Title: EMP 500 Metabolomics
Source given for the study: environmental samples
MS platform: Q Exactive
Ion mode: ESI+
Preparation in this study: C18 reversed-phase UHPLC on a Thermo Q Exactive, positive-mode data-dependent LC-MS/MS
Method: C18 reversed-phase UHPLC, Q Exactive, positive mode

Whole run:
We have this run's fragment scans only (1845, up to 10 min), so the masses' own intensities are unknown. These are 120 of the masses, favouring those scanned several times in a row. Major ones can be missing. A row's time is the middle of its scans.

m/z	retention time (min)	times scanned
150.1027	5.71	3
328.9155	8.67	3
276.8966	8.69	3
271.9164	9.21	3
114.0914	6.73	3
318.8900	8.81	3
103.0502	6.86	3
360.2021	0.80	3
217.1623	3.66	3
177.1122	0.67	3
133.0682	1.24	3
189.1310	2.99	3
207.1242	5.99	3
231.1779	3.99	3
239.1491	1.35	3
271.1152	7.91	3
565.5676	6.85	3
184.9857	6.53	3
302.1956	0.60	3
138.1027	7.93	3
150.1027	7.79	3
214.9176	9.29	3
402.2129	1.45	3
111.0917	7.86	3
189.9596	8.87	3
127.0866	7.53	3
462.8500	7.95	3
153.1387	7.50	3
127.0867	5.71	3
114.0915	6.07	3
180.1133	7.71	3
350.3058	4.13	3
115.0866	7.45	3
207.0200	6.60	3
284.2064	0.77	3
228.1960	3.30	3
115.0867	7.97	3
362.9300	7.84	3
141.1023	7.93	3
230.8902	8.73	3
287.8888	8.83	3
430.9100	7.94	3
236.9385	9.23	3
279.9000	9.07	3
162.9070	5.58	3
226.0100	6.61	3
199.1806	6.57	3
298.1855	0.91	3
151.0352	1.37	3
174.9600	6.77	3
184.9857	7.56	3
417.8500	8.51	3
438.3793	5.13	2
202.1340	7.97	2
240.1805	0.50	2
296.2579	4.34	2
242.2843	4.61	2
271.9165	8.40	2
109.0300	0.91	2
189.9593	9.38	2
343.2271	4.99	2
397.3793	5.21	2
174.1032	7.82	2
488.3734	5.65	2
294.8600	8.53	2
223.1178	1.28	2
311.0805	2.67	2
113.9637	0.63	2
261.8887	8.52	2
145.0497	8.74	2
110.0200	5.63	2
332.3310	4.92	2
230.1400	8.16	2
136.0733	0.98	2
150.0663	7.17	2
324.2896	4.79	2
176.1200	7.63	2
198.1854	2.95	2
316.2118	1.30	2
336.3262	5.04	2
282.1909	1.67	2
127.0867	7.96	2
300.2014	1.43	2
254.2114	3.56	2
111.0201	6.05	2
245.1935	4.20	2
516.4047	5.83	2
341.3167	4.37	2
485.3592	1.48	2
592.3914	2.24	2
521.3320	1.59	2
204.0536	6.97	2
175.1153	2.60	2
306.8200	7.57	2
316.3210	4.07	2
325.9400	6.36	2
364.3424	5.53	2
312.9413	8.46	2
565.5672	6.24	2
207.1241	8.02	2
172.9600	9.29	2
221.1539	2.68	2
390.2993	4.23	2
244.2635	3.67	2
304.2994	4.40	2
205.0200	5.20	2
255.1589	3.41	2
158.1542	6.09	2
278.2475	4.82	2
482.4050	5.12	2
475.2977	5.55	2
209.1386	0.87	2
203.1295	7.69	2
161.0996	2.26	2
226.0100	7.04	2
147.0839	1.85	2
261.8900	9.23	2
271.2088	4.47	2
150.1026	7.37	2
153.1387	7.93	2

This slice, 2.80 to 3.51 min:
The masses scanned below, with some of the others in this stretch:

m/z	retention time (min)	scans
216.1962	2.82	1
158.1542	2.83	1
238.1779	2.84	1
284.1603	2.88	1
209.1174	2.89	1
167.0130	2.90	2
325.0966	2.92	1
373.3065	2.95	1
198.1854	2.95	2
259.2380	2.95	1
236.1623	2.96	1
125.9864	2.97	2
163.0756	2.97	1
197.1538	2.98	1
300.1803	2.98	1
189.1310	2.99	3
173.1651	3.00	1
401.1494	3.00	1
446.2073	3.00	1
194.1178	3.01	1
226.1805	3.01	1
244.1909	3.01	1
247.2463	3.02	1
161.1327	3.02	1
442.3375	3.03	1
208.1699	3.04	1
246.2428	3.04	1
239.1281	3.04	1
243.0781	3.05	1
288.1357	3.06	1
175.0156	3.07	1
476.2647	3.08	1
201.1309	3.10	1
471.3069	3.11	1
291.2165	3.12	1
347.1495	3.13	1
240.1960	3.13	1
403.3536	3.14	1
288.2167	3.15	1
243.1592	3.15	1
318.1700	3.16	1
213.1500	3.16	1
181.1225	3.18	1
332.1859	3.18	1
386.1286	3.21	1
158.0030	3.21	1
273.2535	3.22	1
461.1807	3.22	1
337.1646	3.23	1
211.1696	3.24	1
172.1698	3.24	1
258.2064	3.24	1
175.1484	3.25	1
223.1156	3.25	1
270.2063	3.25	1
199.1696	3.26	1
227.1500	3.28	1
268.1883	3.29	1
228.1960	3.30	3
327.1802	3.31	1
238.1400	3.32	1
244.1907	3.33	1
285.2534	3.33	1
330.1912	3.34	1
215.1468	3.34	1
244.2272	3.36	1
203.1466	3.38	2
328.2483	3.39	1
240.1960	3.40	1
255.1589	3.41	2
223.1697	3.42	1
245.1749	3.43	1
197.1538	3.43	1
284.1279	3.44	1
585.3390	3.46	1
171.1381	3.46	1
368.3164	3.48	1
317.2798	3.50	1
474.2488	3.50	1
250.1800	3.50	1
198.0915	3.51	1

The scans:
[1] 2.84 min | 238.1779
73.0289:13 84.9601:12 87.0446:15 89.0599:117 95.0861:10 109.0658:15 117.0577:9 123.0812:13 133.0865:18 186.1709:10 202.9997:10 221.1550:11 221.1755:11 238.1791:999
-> Ion formula C12H25NNaO2+; adduct and structure open. This ion alone may not settle the call.
Annotated peaks:
- 238.1791 C12H25NNaO2+ (precursor)
- 123.0812 C8H11O+
- 109.0658 C7H9O+
- 95.0861 C7H11+
- 87.0446 C4H7O2+ (C8H18NNa lost)
- 73.0289 C3H5O2+ (C9H20NNa lost)

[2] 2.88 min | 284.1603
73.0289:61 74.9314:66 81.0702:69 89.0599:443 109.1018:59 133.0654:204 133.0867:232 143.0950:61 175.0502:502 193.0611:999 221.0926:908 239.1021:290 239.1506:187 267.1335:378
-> Ion formula probably C13H22N3O4+.
Annotated peaks:
- 267.1335 C13H19N2O4+ (NH3 lost)
- 239.1021 C11H15N2O4+ (C2H7N lost)
- 221.0926 C11H13N2O3+
- 133.0867 C6H13O3+ (C7H9N3O lost)
- 133.0654 C9H9O+ (C4H13N3O3 lost)
- 109.1018 C8H13+ (C5H9N3O4 lost)
- 89.0599 C4H9O2+ (C9H13N3O2 lost)
- 81.0702 C6H9+
- 73.0289 C3H5O2+

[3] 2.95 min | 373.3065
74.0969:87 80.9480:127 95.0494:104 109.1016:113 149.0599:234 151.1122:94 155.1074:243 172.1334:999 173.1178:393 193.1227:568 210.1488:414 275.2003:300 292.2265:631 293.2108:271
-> Ion formula probably C20H41N2O4+. This ion alone may not settle the call.
Annotated peaks:
- 292.2265 C18H30NO2+
- 193.1227 C12H17O2+
- 173.1178 C9H17O3+
- 172.1334 C9H18NO2+
- 155.1074 C9H15O2+
- 151.1122 C10H15O+
- 149.0599 C9H9O2+
- 109.1016 C8H13+
- 95.0494 C6H7O+
- 74.0969 C4H12N+

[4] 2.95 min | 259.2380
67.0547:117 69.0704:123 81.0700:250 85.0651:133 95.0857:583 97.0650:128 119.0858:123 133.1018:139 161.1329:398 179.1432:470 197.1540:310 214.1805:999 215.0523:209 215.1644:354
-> Ion C14H31N2O2+, likely [M+H]+ of C14H30N2O2; structure open. This scan alone may not settle the call.
Annotated peaks:
- 214.1805 C12H24NO2+ (C2H7N lost)
- 133.1018 C10H13+
- 119.0858 C9H11+
- 97.0650 C6H9O+
- 95.0857 C7H11+
- 85.0651 C5H9O+ (C9H22N2O lost)
- 81.0700 C6H9+
- 69.0704 C5H9+ (C9H22N2O2 lost)
- 67.0547 C5H7+

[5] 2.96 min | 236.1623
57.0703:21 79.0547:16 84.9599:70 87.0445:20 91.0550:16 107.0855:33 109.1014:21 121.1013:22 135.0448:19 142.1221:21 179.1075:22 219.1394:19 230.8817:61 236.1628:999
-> Ion formula probably C12H23NNaO2+. This ion alone may not settle the call.

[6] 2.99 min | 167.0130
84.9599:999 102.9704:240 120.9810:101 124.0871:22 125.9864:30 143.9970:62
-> Reads as inorganic or metal-containing ion.

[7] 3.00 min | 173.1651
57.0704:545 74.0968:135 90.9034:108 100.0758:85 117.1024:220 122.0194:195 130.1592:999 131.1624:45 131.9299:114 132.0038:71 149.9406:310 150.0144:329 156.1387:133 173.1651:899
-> Tentatively 1,1-dibutylurea, CCCCN(CCCC)C(N)=O (C9H20N2O, [M+H]+). Likely class: Organic carbonic acids and derivatives.
Structure candidates for C9H20N2O [M+H]+, most likely first:
- 1,1-dibutylurea, CCCCN(CCCC)C(N)=O, p=51%
- other, p=49%
Annotated peaks:
- 173.1651 C9H21N2O+ (precursor)
- 156.1387 C9H18NO+ (NH3 lost)
- 130.1592 C8H20N+ (HNCO lost)
- 117.1024 C5H13N2O+ (C4H8 lost)
- 100.0758 C5H10NO+ (C4H11N lost)
- 74.0968 C4H12N+ (C5H9NO lost)
- 57.0704 C4H9+ (C5H12N2O lost)

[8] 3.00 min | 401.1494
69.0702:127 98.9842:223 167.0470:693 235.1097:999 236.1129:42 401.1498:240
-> Tentatively CC1(C)COP(=O)(OCC(C)(C)COP2(=O)OCC(C)(C)CO2)OC1 or a related isomer (C15H30O8P2, [M+H]+).
Structure candidates for C15H30O8P2 [M+H]+, most likely first:
- CC1(C)COP(=O)(OCC(C)(C)COP2(=O)OCC(C)(C)CO2)OC1, p=37%
- CC1(C)COP(=O)(OCCCCCOP2(=O)OCC(C)(C)CO2)OC1 (in silico), p=5%
- other, p=58%
Annotated peaks:
- 401.1498 C15H31O8P2+ (precursor)
- 235.1097 C10H20O4P+ (C5H11O4P lost)
- 167.0470 C5H12O4P+
- 98.9842 H4O4P+
- 69.0702 C5H9+

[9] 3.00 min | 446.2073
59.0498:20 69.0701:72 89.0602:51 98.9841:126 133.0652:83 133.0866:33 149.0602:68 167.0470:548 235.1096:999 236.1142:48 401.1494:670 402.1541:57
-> Mass differences fit C2H7N to 401.1494. Fragments with one fitting formula: 89.0602 C4H9O2+, 69.0701 C5H9+. No confident formula. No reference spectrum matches.

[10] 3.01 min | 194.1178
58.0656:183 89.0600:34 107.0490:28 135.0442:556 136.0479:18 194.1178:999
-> Ion C11H16NO2+, likely [M]+ of C11H16NO2; structure open.
Structure candidates for C11H16NO2 [M]+, most likely first:
- (4-carboxyphenyl)methyl-trimethylazanium, C[N+](C)(C)Cc1ccc(C(=O)O)cc1, p=57%
- (3-carboxyphenyl)methyl-trimethylazanium, C[N+](C)(C)Cc1cccc(C(=O)O)c1, p=6%
- other, p=37%
Annotated peaks:
- 194.1178 C11H16NO2+ (precursor)
- 135.0442 C8H7O2+ (C3H9N lost)
- 107.0490 C7H7O+ (C4H9NO lost)
- 58.0656 C3H8N+ (C8H8O2 lost)

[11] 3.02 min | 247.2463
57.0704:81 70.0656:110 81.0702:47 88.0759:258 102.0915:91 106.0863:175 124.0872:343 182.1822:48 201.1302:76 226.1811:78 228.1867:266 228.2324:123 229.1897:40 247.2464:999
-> Ion formula C14H32NO2+; adduct and structure open. What was isolated is the M+1 isotope of that ion.

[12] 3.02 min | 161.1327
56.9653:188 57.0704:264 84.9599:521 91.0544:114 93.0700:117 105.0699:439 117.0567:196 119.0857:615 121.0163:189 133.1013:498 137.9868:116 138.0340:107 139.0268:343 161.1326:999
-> Ion formula C12H17+; adduct and structure open.
Annotated peaks:
- 161.1326 C12H17+ (precursor)
- 133.1013 C10H13+ (C2H4 lost)
- 119.0857 C9H11+ (C3H6 lost)
- 105.0699 C8H9+ (C4H8 lost)
- 93.0700 C7H9+ (C5H8 lost)
- 91.0544 C7H7+ (C5H10 lost)
- 57.0704 C4H9+ (C8H8 lost)

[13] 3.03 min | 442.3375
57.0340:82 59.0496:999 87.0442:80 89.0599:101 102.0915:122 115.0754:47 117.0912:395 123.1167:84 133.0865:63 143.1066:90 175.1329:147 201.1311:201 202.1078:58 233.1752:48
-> Likely PPG (7), CC(O)COC(C)COC(C)COC(C)COC(C)COC(C)COC(C)CO (C21H44O8, [M+NH4]+). Likely class: Organooxygen compounds.
Structure candidates for C21H44O8 [M+NH4]+, most likely first:
- PPG (7), CC(O)COC(C)COC(C)COC(C)COC(C)COC(C)COC(C)CO, p=81%
- CC(O)COCC(C)OCC(C)OCC(C)OCC(C)OCC(C)OCC(C)O, p=3%
- other, p=16%
Annotated peaks:
- 233.1752 C12H25O4+
- 202.1078 C9H16NO4+
- 175.1329 C9H19O3+
- 143.1066 C8H15O2+
- 133.0865 C6H13O3+
- 123.1167 C9H15+
- 117.0912 C6H13O2+
- 115.0754 C6H11O2+
- 89.0599 C4H9O2+ from *COC(C)CO
- 87.0442 C4H7O2+
- 59.0496 C3H7O+
- 57.0340 C3H5O+

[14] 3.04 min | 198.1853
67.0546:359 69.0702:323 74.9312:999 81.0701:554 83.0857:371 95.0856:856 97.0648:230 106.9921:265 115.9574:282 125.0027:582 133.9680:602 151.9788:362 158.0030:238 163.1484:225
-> Ion formula C12H24NO+; adduct and structure open.
Annotated peaks:
- 163.1484 C12H19+ (H2O + NH3 lost)
- 97.0648 C6H9O+ (C6H15N lost)
- 95.0856 C7H11+ (C5H13NO lost)
- 83.0857 C6H11+ (C6H13NO lost)
- 81.0701 C6H9+ (C6H15NO lost)
- 69.0702 C5H9+ (C7H15NO lost)
- 67.0546 C5H7+ (C7H17NO lost)

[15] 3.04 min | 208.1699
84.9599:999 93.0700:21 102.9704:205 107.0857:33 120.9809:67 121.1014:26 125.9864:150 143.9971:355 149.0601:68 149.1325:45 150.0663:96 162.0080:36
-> Ion formula C13H22NO+; adduct and structure open. This ion alone may not settle the call. Much of the strong signal is not assigned to this ion.

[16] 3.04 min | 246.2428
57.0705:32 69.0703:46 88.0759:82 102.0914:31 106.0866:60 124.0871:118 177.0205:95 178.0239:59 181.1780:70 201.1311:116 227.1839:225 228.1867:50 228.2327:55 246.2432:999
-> Ion formula probably C14H32NO2+.

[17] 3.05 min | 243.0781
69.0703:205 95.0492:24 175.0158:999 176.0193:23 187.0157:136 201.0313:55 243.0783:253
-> Ion C11H16O4P+, likely [M+H]+ of C11H15O4P; structure open. Likely class: Organic phosphoric acids and derivatives.
Structure candidates for C11H15O4P [M+H]+, most likely first:
- CC1(C)COP(=O)(Oc2ccccc2)OC1, p=49%
- CC1(C)CCOP(=O)(Oc2ccccc2)O1, p=8%
- CC1CC(C)OP(=O)(Oc2ccccc2)O1, p=3%
- other, p=40%
Annotated peaks:
- 243.0783 C11H16O4P+ (precursor)
- 201.0313 C8H10O4P+ (C3H6 lost)
- 187.0157 C7H8O4P+ (C4H8 lost)
- 175.0158 C6H8O4P+ (C5H8 lost)
- 69.0703 C5H9+ (C6H7O4P lost)

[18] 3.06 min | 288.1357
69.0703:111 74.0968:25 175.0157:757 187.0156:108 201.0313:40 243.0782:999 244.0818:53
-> Mass differences fit C2H7N to 243.0782. Fragments with one fitting formula: 69.0703 C5H9+. Formula candidates: C13H23NO4P+ 0.11. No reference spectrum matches.

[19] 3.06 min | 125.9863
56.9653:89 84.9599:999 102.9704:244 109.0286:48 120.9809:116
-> Likely calcium adduct ion: CaC3H4NO2+.

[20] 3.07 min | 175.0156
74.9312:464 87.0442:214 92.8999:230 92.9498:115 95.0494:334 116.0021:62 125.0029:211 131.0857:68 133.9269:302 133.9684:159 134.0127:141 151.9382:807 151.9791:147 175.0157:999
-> Ion formula probably C8H8KO2+. This ion alone may not settle the call. Much of the strong signal is not assigned to this ion.

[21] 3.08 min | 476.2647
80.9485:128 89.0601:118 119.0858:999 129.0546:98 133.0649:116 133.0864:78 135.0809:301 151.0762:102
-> Ion formula probably C24H39NNaO7+. This ion alone may not settle the call.
Annotated peaks:
- 151.0762 C9H11O2+
- 135.0809 C9H11O+
- 133.0649 C9H9O+
- 129.0546 C6H9O3+
- 119.0858 C9H11+

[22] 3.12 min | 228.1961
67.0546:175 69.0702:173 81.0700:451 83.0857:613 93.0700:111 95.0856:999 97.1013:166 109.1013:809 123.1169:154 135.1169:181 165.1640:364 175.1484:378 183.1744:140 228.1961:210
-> Ion formula C13H26NO2+; adduct and structure open. Likely class: Fatty Acyls.
Annotated peaks:
- 228.1961 C13H26NO2+ (precursor)
- 183.1744 C12H23O+ (CH3NO lost)
- 175.1484 C13H19+ (2 H2O + NH3 lost)
- 165.1640 C12H21+ (CH5NO2 lost)
- 135.1169 C10H15+
- 123.1169 C9H15+ (C4H11NO2 lost)
- 109.1013 C8H13+ (C5H13NO2 lost)
- 97.1013 C7H13+ (C6H13NO2 lost)
- 95.0856 C7H11+ (C6H15NO2 lost)
- 93.0700 C7H9+
- 83.0857 C6H11+ (C7H15NO2 lost)
- 81.0700 C6H9+ (C7H17NO2 lost)
- 69.0702 C5H9+ (C8H17NO2 lost)
- 67.0546 C5H7+ (C8H19NO2 lost)

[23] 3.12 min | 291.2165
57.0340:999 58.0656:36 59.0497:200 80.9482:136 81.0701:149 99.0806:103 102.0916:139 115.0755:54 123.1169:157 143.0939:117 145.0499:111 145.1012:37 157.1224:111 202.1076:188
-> Ion C15H31O5+, likely [M+H]+ of C15H30O5; structure open.
Annotated peaks:
- 157.1224 C9H17O2+ (C6H14O3 lost)
- 145.0499 C6H9O4+
- 123.1169 C9H15+
- 115.0755 C6H11O2+ (C9H20O3 lost)
- 99.0806 C6H11O+ (C9H20O4 lost)
- 81.0701 C6H9+
- 59.0497 C3H7O+
- 57.0340 C3H5O+

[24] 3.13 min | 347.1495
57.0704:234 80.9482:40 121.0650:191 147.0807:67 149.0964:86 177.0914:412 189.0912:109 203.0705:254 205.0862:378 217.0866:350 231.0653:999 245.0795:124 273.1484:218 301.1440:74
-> Ion formula C19H23O6+; adduct and structure open.
Annotated peaks:
- 301.1440 C18H21O4+ (CH2O2 lost)
- 273.1484 C17H21O3+ (C2H2O3 lost)
- 231.0653 C13H11O4+ (C6H12O2 lost)
- 217.0866 C13H13O3+ (C6H10O3 lost)
- 205.0862 C12H13O3+ (C7H10O3 lost)
- 203.0705 C12H11O3+ (C7H12O3 lost)
- 189.0912 C12H13O2+ (C7H10O4 lost)
- 177.0914 C11H13O2+ (C8H10O4 lost)
- 149.0964 C10H13O+ (C9H10O5 lost)
- 147.0807 C10H11O+
- 121.0650 C8H9O+
- 57.0704 C4H9+

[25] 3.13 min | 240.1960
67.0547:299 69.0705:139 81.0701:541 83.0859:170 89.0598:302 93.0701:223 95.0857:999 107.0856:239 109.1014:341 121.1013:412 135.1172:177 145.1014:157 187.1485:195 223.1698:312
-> Ion formula C14H26NO2+; adduct and structure open.
Annotated peaks:
- 223.1698 C14H23O2+ (NH3 lost)
- 187.1485 C14H19+ (2 H2O + NH3 lost)
- 145.1014 C11H13+
- 135.1172 C10H15+ (C4H11NO2 lost)
- 121.1013 C9H13+ (C5H13NO2 lost)
- 109.1014 C8H13+ (C6H13NO2 lost)
- 107.0856 C8H11+ (C6H15NO2 lost)
- 95.0857 C7H11+ (C7H15NO2 lost)
- 93.0701 C7H9+ (C7H17NO2 lost)
- 83.0859 C6H11+ (C8H15NO2 lost)
- 81.0701 C6H9+ (C8H17NO2 lost)
- 69.0705 C5H9+ (C9H17NO2 lost)
- 67.0547 C5H7+ (C9H19NO2 lost)

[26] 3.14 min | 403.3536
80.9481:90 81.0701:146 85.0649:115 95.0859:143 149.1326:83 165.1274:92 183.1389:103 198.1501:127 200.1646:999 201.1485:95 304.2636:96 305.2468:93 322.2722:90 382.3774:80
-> Fragments with one fitting formula: 149.1326 C11H17+, 95.0859 C7H11+, 85.0649 C5H9O+, 81.0701 C6H9+. Formula candidates: C22H47N2O4+ 0.33. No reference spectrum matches.

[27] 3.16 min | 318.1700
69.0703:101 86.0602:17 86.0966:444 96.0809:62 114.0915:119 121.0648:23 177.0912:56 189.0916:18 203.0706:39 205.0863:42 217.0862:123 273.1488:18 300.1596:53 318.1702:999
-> Ion formula C18H24NO4+; adduct and structure open.
Annotated peaks:
- 318.1702 C18H24NO4+ (precursor)
- 300.1596 C18H22NO3+ (H2O lost)
- 273.1488 C17H21O3+ (CH3NO lost)
- 217.0862 C13H13O3+ (C5H11NO lost)
- 205.0863 C12H13O3+ (C6H11NO lost)
- 203.0706 C12H11O3+ (C6H13NO lost)
- 189.0916 C12H13O2+ (C6H11NO2 lost)
- 177.0912 C11H13O2+ (C7H11NO2 lost)
- 121.0648 C8H9O+ (C10H15NO3 lost)
- 114.0915 C6H12NO+
- 96.0809 C6H10N+
- 86.0966 C5H12N+
- 69.0703 C5H9+

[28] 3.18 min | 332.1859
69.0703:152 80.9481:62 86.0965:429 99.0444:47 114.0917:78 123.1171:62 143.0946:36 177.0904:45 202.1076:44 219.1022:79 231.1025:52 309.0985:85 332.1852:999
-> Ion formula probably C19H26NO4+.
Annotated peaks:
- 332.1852 C19H26NO4+ (precursor)
- 231.1025 C14H15O3+ (C5H11NO lost)
- 219.1022 C13H15O3+ (C6H11NO lost)
- 202.1076 C9H16NO4+ (C10H10 lost)
- 177.0904 C11H13O2+ (C8H13NO2 lost)
- 123.1171 C9H15+
- 114.0917 C6H12NO+
- 99.0444 C5H7O2+
- 86.0965 C5H12N+
- 69.0703 C5H9+

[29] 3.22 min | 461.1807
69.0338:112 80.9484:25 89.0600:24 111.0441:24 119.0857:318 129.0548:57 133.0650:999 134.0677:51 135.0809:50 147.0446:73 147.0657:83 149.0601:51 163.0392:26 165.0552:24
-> Ion formula probably C24H29O9+.
Annotated peaks:
- 149.0601 C9H9O2+
- 147.0657 C6H11O4+
- 147.0446 C9H7O2+
- 135.0809 C9H11O+
- 133.0650 C9H9O+
- 129.0548 C6H9O3+
- 119.0857 C9H11+
- 69.0338 C4H5O+

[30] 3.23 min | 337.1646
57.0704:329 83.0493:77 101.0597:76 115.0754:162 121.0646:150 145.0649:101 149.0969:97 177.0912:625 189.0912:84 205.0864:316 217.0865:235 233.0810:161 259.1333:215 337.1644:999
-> Ion C18H25O6+, likely [M+H]+ of C18H24O6; structure open.
Annotated peaks:
- 337.1644 C18H25O6+ (precursor)
- 259.1333 C16H19O3+ (C2H6O3 lost)
- 233.0810 C13H13O4+ (C5H12O2 lost)
- 217.0865 C13H13O3+ (C5H12O3 lost)
- 205.0864 C12H13O3+ (C6H12O3 lost)
- 189.0912 C12H13O2+ (C6H12O4 lost)
- 177.0912 C11H13O2+ (C7H12O4 lost)
- 149.0969 C10H13O+ (C8H12O5 lost)
- 145.0649 C10H9O+ (C8H16O5 lost)
- 121.0646 C8H9O+
- 115.0754 C6H11O2+
- 101.0597 C5H9O2+
- 83.0493 C5H7O+
- 57.0704 C4H9+

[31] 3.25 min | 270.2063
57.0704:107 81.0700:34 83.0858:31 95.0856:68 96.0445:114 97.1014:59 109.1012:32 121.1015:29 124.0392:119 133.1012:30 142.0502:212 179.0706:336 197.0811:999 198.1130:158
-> Ion formula probably C15H28NO3+. This scan alone may not settle the call.

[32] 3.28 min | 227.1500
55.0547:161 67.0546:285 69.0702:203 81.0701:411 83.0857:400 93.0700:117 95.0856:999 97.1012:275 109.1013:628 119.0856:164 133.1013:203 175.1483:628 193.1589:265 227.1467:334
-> Fragments with one fitting formula: 133.1013 C10H13+, 119.0856 C9H11+, 109.1013 C8H13+, 97.1012 C7H13+, 95.0856 C7H11+, 93.0700 C7H9+. No confident formula. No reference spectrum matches.

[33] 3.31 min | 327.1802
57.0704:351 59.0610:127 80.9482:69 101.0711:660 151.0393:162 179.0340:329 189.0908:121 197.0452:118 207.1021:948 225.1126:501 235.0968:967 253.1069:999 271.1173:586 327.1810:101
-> Ion C17H27O6+, likely [M+H]+ of C17H26O6; structure open.
Annotated peaks:
- 327.1810 C17H27O6+ (precursor)
- 271.1173 C13H19O6+ (C4H8 lost)
- 253.1069 C13H17O5+ (C4H10O lost)
- 225.1126 C12H17O4+ (C5H10O2 lost)
- 207.1021 C12H15O3+ (C5H12O3 lost)
- 197.0452 C9H9O5+ (C8H18O lost)
- 179.0340 C9H7O4+
- 151.0393 C8H7O3+ (C9H20O3 lost)
- 57.0704 C4H9+

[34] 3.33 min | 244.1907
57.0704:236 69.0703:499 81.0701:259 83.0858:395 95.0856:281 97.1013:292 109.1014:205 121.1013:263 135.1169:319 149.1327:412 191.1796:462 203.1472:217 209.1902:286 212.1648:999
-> Ion C13H26NO3+, likely [M+H]+ of C13H25NO3; structure open.
Annotated peaks:
- 212.1648 C12H22NO2+ (CH4O lost)
- 149.1327 C11H17+
- 135.1169 C10H15+
- 121.1013 C9H13+
- 109.1014 C8H13+ (C5H13NO3 lost)
- 97.1013 C7H13+ (C6H13NO3 lost)
- 95.0856 C7H11+ (C6H15NO3 lost)
- 83.0858 C6H11+ (C7H15NO3 lost)
- 81.0701 C6H9+ (C7H17NO3 lost)
- 69.0703 C5H9+ (C8H17NO3 lost)
- 57.0704 C4H9+ (C9H17NO3 lost)

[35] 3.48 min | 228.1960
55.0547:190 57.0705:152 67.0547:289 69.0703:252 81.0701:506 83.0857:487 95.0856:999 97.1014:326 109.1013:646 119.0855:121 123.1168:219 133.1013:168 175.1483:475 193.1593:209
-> Ion formula C13H26NO2+; adduct and structure open. Likely class: Fatty Acyls.
Annotated peaks:
- 193.1593 C13H21O+ (H2O + NH3 lost)
- 175.1483 C13H19+ (2 H2O + NH3 lost)
- 133.1013 C10H13+
- 123.1168 C9H15+ (C4H11NO2 lost)
- 119.0855 C9H11+
- 109.1013 C8H13+ (C5H13NO2 lost)
- 97.1014 C7H13+ (C6H13NO2 lost)
- 95.0856 C7H11+ (C6H15NO2 lost)
- 83.0857 C6H11+ (C7H15NO2 lost)
- 81.0701 C6H9+ (C7H17NO2 lost)
- 69.0703 C5H9+ (C8H17NO2 lost)
- 67.0547 C5H7+ (C8H19NO2 lost)
- 57.0705 C4H9+ (C9H17NO2 lost)
- 55.0547 C4H7+ (C9H19NO2 lost)

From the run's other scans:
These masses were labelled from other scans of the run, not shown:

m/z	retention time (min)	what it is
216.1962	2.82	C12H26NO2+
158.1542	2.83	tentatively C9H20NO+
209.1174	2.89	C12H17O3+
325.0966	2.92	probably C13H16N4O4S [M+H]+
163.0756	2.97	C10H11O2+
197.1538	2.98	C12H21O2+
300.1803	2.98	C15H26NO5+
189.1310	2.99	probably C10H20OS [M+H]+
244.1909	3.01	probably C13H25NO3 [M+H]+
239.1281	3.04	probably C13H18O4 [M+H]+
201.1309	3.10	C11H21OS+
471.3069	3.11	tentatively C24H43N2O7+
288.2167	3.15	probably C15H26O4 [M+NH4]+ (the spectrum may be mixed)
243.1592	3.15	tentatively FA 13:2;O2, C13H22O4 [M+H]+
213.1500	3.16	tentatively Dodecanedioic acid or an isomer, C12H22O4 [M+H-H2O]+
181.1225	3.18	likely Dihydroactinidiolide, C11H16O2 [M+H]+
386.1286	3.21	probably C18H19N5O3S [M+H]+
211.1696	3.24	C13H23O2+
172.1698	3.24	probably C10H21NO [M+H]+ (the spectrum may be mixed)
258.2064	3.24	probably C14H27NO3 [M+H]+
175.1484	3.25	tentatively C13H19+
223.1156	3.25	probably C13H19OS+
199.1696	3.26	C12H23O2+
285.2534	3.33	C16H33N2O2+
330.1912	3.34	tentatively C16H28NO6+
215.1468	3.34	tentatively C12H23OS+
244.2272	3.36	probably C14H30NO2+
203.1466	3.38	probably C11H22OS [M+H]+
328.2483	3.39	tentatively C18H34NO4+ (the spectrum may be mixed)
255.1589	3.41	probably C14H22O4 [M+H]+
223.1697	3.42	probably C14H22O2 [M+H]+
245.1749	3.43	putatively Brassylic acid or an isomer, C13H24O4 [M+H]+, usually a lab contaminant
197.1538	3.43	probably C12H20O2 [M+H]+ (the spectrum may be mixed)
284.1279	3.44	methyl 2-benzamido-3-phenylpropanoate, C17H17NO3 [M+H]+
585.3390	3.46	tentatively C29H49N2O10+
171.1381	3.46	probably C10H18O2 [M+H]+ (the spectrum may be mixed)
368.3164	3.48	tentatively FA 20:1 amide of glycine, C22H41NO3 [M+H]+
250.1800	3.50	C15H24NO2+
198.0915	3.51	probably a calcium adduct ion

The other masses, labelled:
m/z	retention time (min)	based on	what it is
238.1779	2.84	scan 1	probably C12H25NNaO2+
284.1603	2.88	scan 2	tentatively C13H22N3O4+
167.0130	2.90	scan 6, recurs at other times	probably an inorganic or metal-containing ion (perhaps background, or a peak's tail)
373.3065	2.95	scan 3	tentatively C20H41N2O4+
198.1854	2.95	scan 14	C12H24NO+
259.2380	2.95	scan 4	probably C14H30N2O2 [M+H]+
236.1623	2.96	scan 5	tentatively C12H23NNaO2+
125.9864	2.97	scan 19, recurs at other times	probably a calcium adduct ion (perhaps background, or a peak's tail)
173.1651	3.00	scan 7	tentatively 1,1-dibutylurea, C9H20N2O [M+H]+
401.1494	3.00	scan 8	tentatively CC1(C)COP(=O)(OCC(C)(C)COP2(=O)OCC(C)(C)CO2)OC1 or an isomer, C15H30O8P2 [M+H]+, usually a lab contaminant
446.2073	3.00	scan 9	unassigned
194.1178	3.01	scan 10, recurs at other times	probably C11H16NO2 [M]+ (perhaps background, or a peak's tail)
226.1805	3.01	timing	probably [M+H-H2O]+ of the molecule that gives 244.1909 (C13H25NO3)
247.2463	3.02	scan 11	perhaps an isotope peak of C14H32NO2+
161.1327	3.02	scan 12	C12H17+
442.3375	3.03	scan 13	likely PPG (7), C21H44O8 [M+NH4]+, usually a lab contaminant
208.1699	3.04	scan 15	probably C13H22NO+ (the spectrum may be mixed)
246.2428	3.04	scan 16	tentatively C14H32NO2+
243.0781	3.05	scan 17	probably C11H15O4P [M+H]+
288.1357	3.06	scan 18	unassigned
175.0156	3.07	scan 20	tentatively C8H8KO2+ (the spectrum may be mixed)
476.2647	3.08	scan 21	tentatively C24H39NNaO7+
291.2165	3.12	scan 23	probably C15H30O5 [M+H]+
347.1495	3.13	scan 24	C19H23O6+
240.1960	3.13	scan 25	C14H26NO2+
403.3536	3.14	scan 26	unassigned
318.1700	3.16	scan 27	C18H24NO4+
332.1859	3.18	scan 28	tentatively C19H26NO4+
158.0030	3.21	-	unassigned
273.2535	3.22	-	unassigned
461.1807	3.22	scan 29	tentatively C24H29O9+
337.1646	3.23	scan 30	probably C18H24O6 [M+H]+
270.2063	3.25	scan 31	tentatively C15H28NO3+
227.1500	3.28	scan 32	unassigned
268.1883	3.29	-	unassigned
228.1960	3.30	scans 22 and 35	C13H26NO2+
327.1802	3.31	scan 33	probably C17H26O6 [M+H]+
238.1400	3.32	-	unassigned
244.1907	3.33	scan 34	probably C13H25NO3 [M+H]+
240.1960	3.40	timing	probably [M+NH4]+ of the molecule that gives 223.1697 (C14H22O2)
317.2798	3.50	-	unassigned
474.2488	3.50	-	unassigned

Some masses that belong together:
- At 3.01 min, 2 masses probably come from one molecule, C13H25NO3: 244.1909 [M+H]+ and 226.1805 [M+H-H2O]+.
- At 3.42 min, 2 masses probably come from one molecule, C14H22O2: 223.1697 [M+H]+ and 240.1960 [M+NH4]+.